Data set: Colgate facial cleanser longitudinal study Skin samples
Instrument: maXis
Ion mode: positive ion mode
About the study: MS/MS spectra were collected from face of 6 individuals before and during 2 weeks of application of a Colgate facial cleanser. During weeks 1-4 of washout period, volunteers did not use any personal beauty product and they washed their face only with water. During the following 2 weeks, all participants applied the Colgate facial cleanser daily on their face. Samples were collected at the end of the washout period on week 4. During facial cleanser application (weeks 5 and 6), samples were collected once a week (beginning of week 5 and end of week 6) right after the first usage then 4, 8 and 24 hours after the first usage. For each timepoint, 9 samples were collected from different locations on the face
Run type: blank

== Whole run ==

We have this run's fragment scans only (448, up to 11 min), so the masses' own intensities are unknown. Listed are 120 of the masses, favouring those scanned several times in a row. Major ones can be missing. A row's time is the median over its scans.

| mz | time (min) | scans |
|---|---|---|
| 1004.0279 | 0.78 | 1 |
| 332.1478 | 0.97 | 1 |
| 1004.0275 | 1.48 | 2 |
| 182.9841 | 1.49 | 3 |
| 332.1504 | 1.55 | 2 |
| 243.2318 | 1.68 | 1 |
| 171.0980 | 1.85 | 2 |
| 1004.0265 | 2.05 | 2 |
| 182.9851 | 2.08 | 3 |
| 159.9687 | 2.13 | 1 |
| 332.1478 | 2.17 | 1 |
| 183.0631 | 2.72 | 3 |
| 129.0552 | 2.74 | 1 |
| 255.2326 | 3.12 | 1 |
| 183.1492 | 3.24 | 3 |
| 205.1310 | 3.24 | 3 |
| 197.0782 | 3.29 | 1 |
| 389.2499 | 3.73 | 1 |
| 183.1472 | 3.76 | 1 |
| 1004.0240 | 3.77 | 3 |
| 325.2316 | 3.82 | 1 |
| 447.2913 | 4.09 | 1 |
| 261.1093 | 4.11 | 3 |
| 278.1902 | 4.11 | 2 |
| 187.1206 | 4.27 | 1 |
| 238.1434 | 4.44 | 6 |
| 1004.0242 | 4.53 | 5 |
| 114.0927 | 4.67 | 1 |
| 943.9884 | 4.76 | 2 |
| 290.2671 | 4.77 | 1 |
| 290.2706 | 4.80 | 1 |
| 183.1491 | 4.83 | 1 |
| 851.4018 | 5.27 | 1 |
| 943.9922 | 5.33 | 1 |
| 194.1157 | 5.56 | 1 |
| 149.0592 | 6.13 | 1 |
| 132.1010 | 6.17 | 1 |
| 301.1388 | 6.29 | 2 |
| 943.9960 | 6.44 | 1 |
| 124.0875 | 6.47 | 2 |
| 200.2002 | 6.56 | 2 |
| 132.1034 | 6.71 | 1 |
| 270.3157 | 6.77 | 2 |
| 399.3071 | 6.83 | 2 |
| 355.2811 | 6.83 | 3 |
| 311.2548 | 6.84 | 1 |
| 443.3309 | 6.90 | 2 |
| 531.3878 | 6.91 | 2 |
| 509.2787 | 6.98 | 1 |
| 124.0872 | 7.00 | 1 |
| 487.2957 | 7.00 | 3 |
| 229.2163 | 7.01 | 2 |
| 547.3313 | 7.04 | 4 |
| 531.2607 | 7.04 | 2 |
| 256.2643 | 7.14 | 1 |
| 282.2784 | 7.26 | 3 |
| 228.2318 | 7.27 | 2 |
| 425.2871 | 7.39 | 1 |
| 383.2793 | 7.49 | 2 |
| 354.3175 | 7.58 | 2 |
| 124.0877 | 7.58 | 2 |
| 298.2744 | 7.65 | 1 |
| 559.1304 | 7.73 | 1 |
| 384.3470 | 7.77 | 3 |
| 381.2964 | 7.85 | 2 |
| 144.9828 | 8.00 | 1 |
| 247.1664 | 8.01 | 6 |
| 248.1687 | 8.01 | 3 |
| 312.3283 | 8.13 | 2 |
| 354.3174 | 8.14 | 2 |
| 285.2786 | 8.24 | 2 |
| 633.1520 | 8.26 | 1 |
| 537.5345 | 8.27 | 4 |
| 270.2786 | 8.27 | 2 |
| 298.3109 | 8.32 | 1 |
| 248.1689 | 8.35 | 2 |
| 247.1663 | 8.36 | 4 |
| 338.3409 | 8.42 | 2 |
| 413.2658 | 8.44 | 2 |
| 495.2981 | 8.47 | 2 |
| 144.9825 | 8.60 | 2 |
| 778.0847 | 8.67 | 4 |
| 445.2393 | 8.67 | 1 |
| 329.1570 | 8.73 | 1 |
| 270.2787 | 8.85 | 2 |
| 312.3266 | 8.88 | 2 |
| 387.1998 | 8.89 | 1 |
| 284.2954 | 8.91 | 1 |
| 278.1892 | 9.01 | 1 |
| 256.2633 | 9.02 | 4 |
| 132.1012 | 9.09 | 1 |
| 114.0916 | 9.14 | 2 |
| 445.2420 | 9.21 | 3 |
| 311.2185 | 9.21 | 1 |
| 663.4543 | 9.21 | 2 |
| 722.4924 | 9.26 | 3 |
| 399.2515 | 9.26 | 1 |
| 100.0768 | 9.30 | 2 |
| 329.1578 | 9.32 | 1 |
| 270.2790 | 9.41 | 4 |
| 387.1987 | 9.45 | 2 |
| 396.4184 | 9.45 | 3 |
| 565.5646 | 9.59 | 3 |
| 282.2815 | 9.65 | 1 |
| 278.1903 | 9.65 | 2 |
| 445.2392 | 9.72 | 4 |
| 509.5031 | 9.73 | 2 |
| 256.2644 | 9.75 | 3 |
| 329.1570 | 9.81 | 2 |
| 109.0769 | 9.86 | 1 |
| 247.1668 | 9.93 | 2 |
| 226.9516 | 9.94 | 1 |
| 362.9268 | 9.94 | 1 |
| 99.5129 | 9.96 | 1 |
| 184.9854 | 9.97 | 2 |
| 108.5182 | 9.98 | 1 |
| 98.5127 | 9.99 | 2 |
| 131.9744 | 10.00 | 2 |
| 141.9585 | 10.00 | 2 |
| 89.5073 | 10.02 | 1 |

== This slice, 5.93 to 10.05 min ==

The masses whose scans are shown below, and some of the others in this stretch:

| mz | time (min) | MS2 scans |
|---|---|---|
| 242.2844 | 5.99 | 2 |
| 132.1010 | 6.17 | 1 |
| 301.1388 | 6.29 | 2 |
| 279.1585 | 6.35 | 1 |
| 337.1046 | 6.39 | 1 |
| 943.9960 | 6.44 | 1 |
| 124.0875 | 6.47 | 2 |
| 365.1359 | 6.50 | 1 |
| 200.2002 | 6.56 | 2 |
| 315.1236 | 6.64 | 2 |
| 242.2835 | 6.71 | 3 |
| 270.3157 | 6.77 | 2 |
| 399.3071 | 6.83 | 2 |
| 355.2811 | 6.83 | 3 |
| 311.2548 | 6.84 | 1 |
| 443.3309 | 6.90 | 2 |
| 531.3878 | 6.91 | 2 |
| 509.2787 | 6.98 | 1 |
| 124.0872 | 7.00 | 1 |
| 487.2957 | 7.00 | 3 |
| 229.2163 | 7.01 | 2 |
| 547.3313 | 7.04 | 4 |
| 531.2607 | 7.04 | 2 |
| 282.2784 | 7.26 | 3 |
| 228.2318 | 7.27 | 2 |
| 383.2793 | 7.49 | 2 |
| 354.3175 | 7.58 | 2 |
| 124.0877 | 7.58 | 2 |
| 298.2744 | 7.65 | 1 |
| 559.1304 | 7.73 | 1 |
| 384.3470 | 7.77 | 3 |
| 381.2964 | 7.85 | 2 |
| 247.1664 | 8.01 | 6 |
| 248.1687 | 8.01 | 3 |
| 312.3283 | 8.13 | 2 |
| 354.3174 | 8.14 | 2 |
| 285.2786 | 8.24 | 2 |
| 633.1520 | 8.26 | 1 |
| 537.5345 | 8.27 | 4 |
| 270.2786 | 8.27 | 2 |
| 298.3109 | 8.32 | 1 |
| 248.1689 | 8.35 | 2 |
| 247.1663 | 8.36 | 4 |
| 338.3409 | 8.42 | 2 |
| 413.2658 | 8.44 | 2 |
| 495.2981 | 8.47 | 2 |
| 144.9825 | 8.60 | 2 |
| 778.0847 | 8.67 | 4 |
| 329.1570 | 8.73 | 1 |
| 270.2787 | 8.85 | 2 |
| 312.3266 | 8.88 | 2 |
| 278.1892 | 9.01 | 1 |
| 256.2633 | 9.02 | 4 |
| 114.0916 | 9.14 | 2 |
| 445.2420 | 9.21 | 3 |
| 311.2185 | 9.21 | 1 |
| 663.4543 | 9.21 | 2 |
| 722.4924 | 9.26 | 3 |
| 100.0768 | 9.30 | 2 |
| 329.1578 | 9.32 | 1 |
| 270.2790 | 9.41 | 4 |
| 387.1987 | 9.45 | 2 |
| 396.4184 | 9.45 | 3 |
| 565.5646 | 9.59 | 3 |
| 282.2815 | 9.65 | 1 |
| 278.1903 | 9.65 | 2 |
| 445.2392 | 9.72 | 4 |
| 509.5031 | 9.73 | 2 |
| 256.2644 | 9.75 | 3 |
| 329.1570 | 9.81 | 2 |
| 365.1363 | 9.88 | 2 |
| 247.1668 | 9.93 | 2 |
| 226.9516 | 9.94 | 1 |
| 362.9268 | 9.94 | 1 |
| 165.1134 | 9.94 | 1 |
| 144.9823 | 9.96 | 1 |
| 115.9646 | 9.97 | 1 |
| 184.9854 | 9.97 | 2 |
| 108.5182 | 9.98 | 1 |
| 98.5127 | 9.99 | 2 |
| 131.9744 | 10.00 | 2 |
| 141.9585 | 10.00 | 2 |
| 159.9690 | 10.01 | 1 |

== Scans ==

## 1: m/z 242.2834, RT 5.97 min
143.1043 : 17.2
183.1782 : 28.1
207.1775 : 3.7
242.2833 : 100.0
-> The ion is C16H36N+.

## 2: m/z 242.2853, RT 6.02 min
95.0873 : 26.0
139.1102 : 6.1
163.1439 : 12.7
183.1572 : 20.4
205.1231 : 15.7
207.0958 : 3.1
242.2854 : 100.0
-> Tentative composition C16H36N+. This scan alone may not settle the call.

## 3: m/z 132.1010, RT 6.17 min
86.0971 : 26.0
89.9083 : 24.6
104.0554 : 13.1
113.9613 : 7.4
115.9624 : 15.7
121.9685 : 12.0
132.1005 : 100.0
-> Likely formula C6H13NO2 ([M+H]+, ion C6H14NO2+).

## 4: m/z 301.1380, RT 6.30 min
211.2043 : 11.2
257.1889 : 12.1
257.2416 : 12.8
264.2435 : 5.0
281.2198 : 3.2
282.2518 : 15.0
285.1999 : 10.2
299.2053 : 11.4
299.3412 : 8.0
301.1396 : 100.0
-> Tentative composition C16H22NaO4+. This scan alone may not settle the call.

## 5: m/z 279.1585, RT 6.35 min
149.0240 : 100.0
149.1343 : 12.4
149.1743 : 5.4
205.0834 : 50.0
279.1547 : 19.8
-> Likely formula C16H22O4 ([M+H]+, ion C16H23O4+). Likely class: Benzene and substituted derivatives. This scan alone may not settle the call.
Fragment ions: 149.0240 C8H5O3+ (loss of C8H18O)

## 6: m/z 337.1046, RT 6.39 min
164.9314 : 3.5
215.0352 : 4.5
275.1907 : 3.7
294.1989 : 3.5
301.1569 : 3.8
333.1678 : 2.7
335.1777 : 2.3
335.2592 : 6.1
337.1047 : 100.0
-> Tentative composition C18H18NaO5+. This ion alone may not settle the call.

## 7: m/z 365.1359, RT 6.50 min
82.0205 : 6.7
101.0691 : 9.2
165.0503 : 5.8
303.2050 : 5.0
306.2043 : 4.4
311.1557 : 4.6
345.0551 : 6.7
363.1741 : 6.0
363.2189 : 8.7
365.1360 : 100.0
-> Tentative composition C20H22NaO5+. This ion alone may not settle the call.

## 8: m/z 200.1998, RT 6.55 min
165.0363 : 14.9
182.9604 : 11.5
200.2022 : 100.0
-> The ion is C12H26NO+. This scan alone may not settle the call.

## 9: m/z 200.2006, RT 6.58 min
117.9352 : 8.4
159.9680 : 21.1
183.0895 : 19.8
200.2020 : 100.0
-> The ion is C12H26NO+.

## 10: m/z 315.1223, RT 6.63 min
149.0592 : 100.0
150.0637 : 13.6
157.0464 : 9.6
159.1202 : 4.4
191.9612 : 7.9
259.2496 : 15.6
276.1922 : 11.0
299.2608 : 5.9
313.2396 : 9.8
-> Likely formula C18H18O5 ([M+H]+, ion C18H19O5+).
Ranked candidates for C18H18O5 [M+H]+: Diethylene glycol dibenzoate, O=C(OCCOCCOC(=O)c1ccccc1)c1ccccc1: 0.13 | none of these: 0.87
Fragment ions: 149.0592 C9H9O2+ (loss of C9H10O3)

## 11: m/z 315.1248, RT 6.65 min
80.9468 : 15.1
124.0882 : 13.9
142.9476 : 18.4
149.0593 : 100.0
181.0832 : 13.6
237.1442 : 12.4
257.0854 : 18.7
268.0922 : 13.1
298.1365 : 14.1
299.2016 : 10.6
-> Tentative composition C18H19O5+. This scan alone may not settle the call.

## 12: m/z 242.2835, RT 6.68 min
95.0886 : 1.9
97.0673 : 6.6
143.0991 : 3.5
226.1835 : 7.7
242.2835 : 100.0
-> The ion is C16H36N+.

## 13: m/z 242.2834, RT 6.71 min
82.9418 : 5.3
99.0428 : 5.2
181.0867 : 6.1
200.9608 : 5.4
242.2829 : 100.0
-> The ion is C16H36N+.

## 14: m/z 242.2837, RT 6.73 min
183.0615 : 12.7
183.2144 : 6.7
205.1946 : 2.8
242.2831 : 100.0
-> The ion is C16H36N+.

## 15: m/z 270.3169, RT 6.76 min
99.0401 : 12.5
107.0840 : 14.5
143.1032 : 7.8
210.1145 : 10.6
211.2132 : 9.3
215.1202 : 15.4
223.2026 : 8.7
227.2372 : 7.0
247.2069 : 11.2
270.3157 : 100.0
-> Tentative composition C18H40N+. This scan alone may not settle the call.

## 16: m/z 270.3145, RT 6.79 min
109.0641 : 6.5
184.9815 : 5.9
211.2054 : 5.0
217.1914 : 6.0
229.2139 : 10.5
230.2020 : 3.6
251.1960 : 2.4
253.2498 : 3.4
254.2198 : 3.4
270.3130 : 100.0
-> Tentative composition C18H40N+.

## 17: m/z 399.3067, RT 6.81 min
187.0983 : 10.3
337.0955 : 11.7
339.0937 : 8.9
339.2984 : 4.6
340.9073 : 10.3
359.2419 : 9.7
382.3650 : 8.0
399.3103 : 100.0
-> The ion is C21H44NaO5+. This ion alone may not settle the call.

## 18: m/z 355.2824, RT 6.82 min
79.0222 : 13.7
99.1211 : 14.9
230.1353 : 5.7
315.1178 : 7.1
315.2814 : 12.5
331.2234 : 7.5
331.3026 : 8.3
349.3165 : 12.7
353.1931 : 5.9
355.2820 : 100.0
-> The ion is C21H39O4+. This scan alone may not settle the call.

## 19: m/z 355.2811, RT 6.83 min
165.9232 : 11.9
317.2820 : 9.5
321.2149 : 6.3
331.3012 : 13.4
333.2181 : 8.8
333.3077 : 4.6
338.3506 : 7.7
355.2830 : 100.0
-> Tentative composition C21H39O4+. This scan alone may not settle the call.

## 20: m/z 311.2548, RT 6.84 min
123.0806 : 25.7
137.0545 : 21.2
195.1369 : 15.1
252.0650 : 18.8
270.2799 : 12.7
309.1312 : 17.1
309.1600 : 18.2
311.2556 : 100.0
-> Tentative composition C19H35O3+. This scan alone may not settle the call.

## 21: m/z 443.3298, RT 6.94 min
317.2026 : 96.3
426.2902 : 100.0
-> Tentative composition C23H48NaO6+. This ion alone may not settle the call.

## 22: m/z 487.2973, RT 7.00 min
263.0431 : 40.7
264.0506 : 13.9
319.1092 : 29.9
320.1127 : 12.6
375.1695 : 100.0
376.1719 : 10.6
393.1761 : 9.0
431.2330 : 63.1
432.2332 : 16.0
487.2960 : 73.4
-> Tentative composition C29H44O4P+. This scan alone may not settle the call.
Fragment ions: 487.2960 C29H44O4P+ (precursor) | 431.2330 C25H36O4P+ (loss of C4H8) | 375.1695 C21H28O4P+ (loss of C8H16) | 319.1092 C17H20O4P+ (loss of C12H24)

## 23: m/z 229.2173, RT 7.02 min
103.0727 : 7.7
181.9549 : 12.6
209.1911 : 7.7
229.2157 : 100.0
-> Tentative composition C14H29O2+. This scan alone may not settle the call.

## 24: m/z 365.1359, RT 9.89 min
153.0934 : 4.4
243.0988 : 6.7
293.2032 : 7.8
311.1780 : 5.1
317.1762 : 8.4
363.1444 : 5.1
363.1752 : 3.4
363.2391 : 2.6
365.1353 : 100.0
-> Tentative composition C20H22NaO5+. This ion alone may not settle the call.

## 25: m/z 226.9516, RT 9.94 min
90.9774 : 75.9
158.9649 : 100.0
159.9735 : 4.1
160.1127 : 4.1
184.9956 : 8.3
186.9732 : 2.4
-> Likely salt cluster ion.

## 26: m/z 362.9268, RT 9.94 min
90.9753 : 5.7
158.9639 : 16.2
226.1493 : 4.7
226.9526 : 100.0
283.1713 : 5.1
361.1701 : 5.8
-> Likely salt cluster ion.

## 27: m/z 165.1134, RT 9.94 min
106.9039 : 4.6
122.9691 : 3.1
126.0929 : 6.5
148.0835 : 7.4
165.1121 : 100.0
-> Tentative composition C8H13N4+. This scan alone may not settle the call.

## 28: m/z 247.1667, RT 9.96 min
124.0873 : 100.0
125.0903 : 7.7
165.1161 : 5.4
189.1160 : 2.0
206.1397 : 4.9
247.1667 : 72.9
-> The ion is C12H19N6+. This scan alone may not settle the call.
Fragment ions: 247.1667 C12H19N6+ (precursor) | 206.1397 C10H16N5+ (loss of C2H3N) | 124.0873 C6H10N3+ (loss of C6H9N3)

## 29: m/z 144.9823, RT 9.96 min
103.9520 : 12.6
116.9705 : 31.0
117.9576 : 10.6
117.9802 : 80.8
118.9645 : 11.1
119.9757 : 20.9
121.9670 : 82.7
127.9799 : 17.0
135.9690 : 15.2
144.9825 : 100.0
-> Likely inorganic or metal-containing ion.

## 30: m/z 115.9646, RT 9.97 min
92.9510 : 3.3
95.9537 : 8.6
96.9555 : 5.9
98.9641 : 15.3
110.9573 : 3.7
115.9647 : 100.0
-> Likely inorganic or metal-containing ion. This scan alone may not settle the call.

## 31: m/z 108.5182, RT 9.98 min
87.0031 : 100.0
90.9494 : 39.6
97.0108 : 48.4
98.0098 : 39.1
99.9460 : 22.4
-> Likely inorganic or metal-containing ion. This scan alone may not settle the call.

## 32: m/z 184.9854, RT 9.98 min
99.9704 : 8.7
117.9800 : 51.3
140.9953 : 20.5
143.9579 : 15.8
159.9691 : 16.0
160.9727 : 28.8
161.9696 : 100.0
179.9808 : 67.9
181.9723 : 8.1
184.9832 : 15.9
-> Likely inorganic or metal-containing ion.

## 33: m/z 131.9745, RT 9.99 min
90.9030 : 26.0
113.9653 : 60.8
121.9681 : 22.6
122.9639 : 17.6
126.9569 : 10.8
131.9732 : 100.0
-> Reads as iron adduct ion (FeC2H6NO2+). This scan alone may not settle the call.

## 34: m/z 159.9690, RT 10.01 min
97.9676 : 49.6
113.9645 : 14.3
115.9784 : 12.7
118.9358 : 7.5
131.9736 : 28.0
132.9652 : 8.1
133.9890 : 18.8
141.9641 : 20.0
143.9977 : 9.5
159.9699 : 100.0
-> Tentative composition C4H2NO4S+. This scan alone may not settle the call.

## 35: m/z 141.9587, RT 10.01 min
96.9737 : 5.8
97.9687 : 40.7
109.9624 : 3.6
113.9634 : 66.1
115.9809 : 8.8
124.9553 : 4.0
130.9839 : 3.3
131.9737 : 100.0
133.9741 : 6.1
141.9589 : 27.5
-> Likely inorganic or metal-containing ion.

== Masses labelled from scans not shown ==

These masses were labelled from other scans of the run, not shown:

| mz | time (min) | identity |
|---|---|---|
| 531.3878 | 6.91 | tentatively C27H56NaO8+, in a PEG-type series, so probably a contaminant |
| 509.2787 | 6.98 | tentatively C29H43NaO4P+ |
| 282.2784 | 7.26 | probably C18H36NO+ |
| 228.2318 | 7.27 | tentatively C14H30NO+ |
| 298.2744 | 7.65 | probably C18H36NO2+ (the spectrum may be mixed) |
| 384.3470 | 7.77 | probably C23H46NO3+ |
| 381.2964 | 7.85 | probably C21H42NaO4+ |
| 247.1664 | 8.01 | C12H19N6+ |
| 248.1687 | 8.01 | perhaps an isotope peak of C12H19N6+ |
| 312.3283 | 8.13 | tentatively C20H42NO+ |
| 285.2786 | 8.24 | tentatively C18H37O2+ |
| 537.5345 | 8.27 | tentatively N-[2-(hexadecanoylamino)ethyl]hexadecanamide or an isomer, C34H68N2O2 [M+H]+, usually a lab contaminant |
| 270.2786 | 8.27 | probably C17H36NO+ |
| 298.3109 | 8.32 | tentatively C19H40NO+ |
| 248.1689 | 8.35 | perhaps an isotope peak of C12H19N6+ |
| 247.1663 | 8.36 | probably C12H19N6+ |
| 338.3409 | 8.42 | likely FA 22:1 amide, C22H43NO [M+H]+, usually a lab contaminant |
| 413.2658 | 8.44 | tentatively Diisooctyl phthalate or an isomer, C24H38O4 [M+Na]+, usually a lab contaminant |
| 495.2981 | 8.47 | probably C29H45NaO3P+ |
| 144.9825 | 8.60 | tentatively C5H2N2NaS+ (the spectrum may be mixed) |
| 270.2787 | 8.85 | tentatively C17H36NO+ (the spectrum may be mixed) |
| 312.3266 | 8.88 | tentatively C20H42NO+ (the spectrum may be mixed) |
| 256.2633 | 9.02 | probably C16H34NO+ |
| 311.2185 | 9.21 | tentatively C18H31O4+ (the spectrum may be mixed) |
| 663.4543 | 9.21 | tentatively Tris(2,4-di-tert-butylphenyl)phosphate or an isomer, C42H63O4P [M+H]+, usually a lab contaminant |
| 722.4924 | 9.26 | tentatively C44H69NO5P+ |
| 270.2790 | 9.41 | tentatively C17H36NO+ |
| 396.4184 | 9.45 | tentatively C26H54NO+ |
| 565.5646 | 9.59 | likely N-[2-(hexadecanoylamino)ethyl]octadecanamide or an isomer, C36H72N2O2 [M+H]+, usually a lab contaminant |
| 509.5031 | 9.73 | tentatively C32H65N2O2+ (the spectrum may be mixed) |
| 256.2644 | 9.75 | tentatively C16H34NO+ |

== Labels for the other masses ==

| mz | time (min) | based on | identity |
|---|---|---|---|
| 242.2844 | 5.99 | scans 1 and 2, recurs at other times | probably C16H36N+ (perhaps background, or a peak's tail) |
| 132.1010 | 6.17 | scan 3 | probably C6H13NO2 [M+H]+ |
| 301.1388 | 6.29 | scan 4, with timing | probably [M+Na]+ of the molecule that gives 279.1585 (C16H22O4) |
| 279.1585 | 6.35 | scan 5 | probably C16H22O4 [M+H]+ |
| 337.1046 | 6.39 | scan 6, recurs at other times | tentatively C18H18NaO5+ (perhaps background, or a peak's tail) |
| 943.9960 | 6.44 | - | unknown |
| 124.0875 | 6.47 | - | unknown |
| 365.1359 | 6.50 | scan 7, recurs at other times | tentatively C20H22NaO5+ (perhaps background, or a peak's tail) |
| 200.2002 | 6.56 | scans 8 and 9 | probably C12H26NO+ |
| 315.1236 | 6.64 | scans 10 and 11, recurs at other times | probably C18H18O5 [M+H]+ (perhaps background, or a peak's tail) |
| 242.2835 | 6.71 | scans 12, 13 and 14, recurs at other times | probably C16H36N+ (perhaps background, or a peak's tail) |
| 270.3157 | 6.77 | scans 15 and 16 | tentatively C18H40N+ |
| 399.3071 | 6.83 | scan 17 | probably C21H44NaO5+, in a PEG-type series, so probably a contaminant |
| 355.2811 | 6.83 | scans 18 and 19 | probably C21H39O4+, in a PEG-type series, so probably a contaminant |
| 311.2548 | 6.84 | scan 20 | tentatively C19H35O3+, in a PEG-type series, so probably a contaminant |
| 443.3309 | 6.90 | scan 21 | tentatively C23H48NaO6+, in a PEG-type series, so probably a contaminant |
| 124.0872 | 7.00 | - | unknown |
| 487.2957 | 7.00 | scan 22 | tentatively C29H44O4P+ |
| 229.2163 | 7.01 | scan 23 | tentatively C14H29O2+ |
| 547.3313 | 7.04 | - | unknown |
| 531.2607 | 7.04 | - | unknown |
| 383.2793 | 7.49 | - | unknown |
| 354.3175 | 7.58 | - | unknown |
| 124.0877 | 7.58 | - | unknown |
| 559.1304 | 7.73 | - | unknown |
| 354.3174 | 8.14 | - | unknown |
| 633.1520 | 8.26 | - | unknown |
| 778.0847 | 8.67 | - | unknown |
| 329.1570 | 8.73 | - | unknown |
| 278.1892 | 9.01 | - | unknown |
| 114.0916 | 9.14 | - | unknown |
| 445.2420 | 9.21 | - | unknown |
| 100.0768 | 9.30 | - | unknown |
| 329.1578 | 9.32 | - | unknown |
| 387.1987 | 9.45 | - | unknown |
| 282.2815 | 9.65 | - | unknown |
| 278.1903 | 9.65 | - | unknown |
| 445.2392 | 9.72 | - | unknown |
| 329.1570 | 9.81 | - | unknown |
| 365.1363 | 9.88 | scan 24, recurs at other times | tentatively C20H22NaO5+ (perhaps background, or a peak's tail) |
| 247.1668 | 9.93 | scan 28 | probably C12H19N6+ |
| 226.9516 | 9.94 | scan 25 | probably a salt cluster ion |
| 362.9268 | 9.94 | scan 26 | probably a salt cluster ion |
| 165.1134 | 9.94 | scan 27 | tentatively C8H13N4+ |
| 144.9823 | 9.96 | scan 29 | probably an inorganic or metal-containing ion |
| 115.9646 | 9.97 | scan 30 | probably an inorganic or metal-containing ion |
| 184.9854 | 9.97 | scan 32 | probably an inorganic or metal-containing ion |
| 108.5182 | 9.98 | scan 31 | probably an inorganic or metal-containing ion |
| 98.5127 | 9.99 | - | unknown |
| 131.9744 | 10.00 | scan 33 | probably an iron adduct ion |
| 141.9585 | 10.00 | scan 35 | probably an inorganic or metal-containing ion |
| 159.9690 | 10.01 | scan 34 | tentatively C4H2NO4S+ |

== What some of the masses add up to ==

- At 6.35 min, 2 masses probably come from one molecule, C16H22O4: 279.1585 [M+H]+ and 301.1388 [M+Na]+.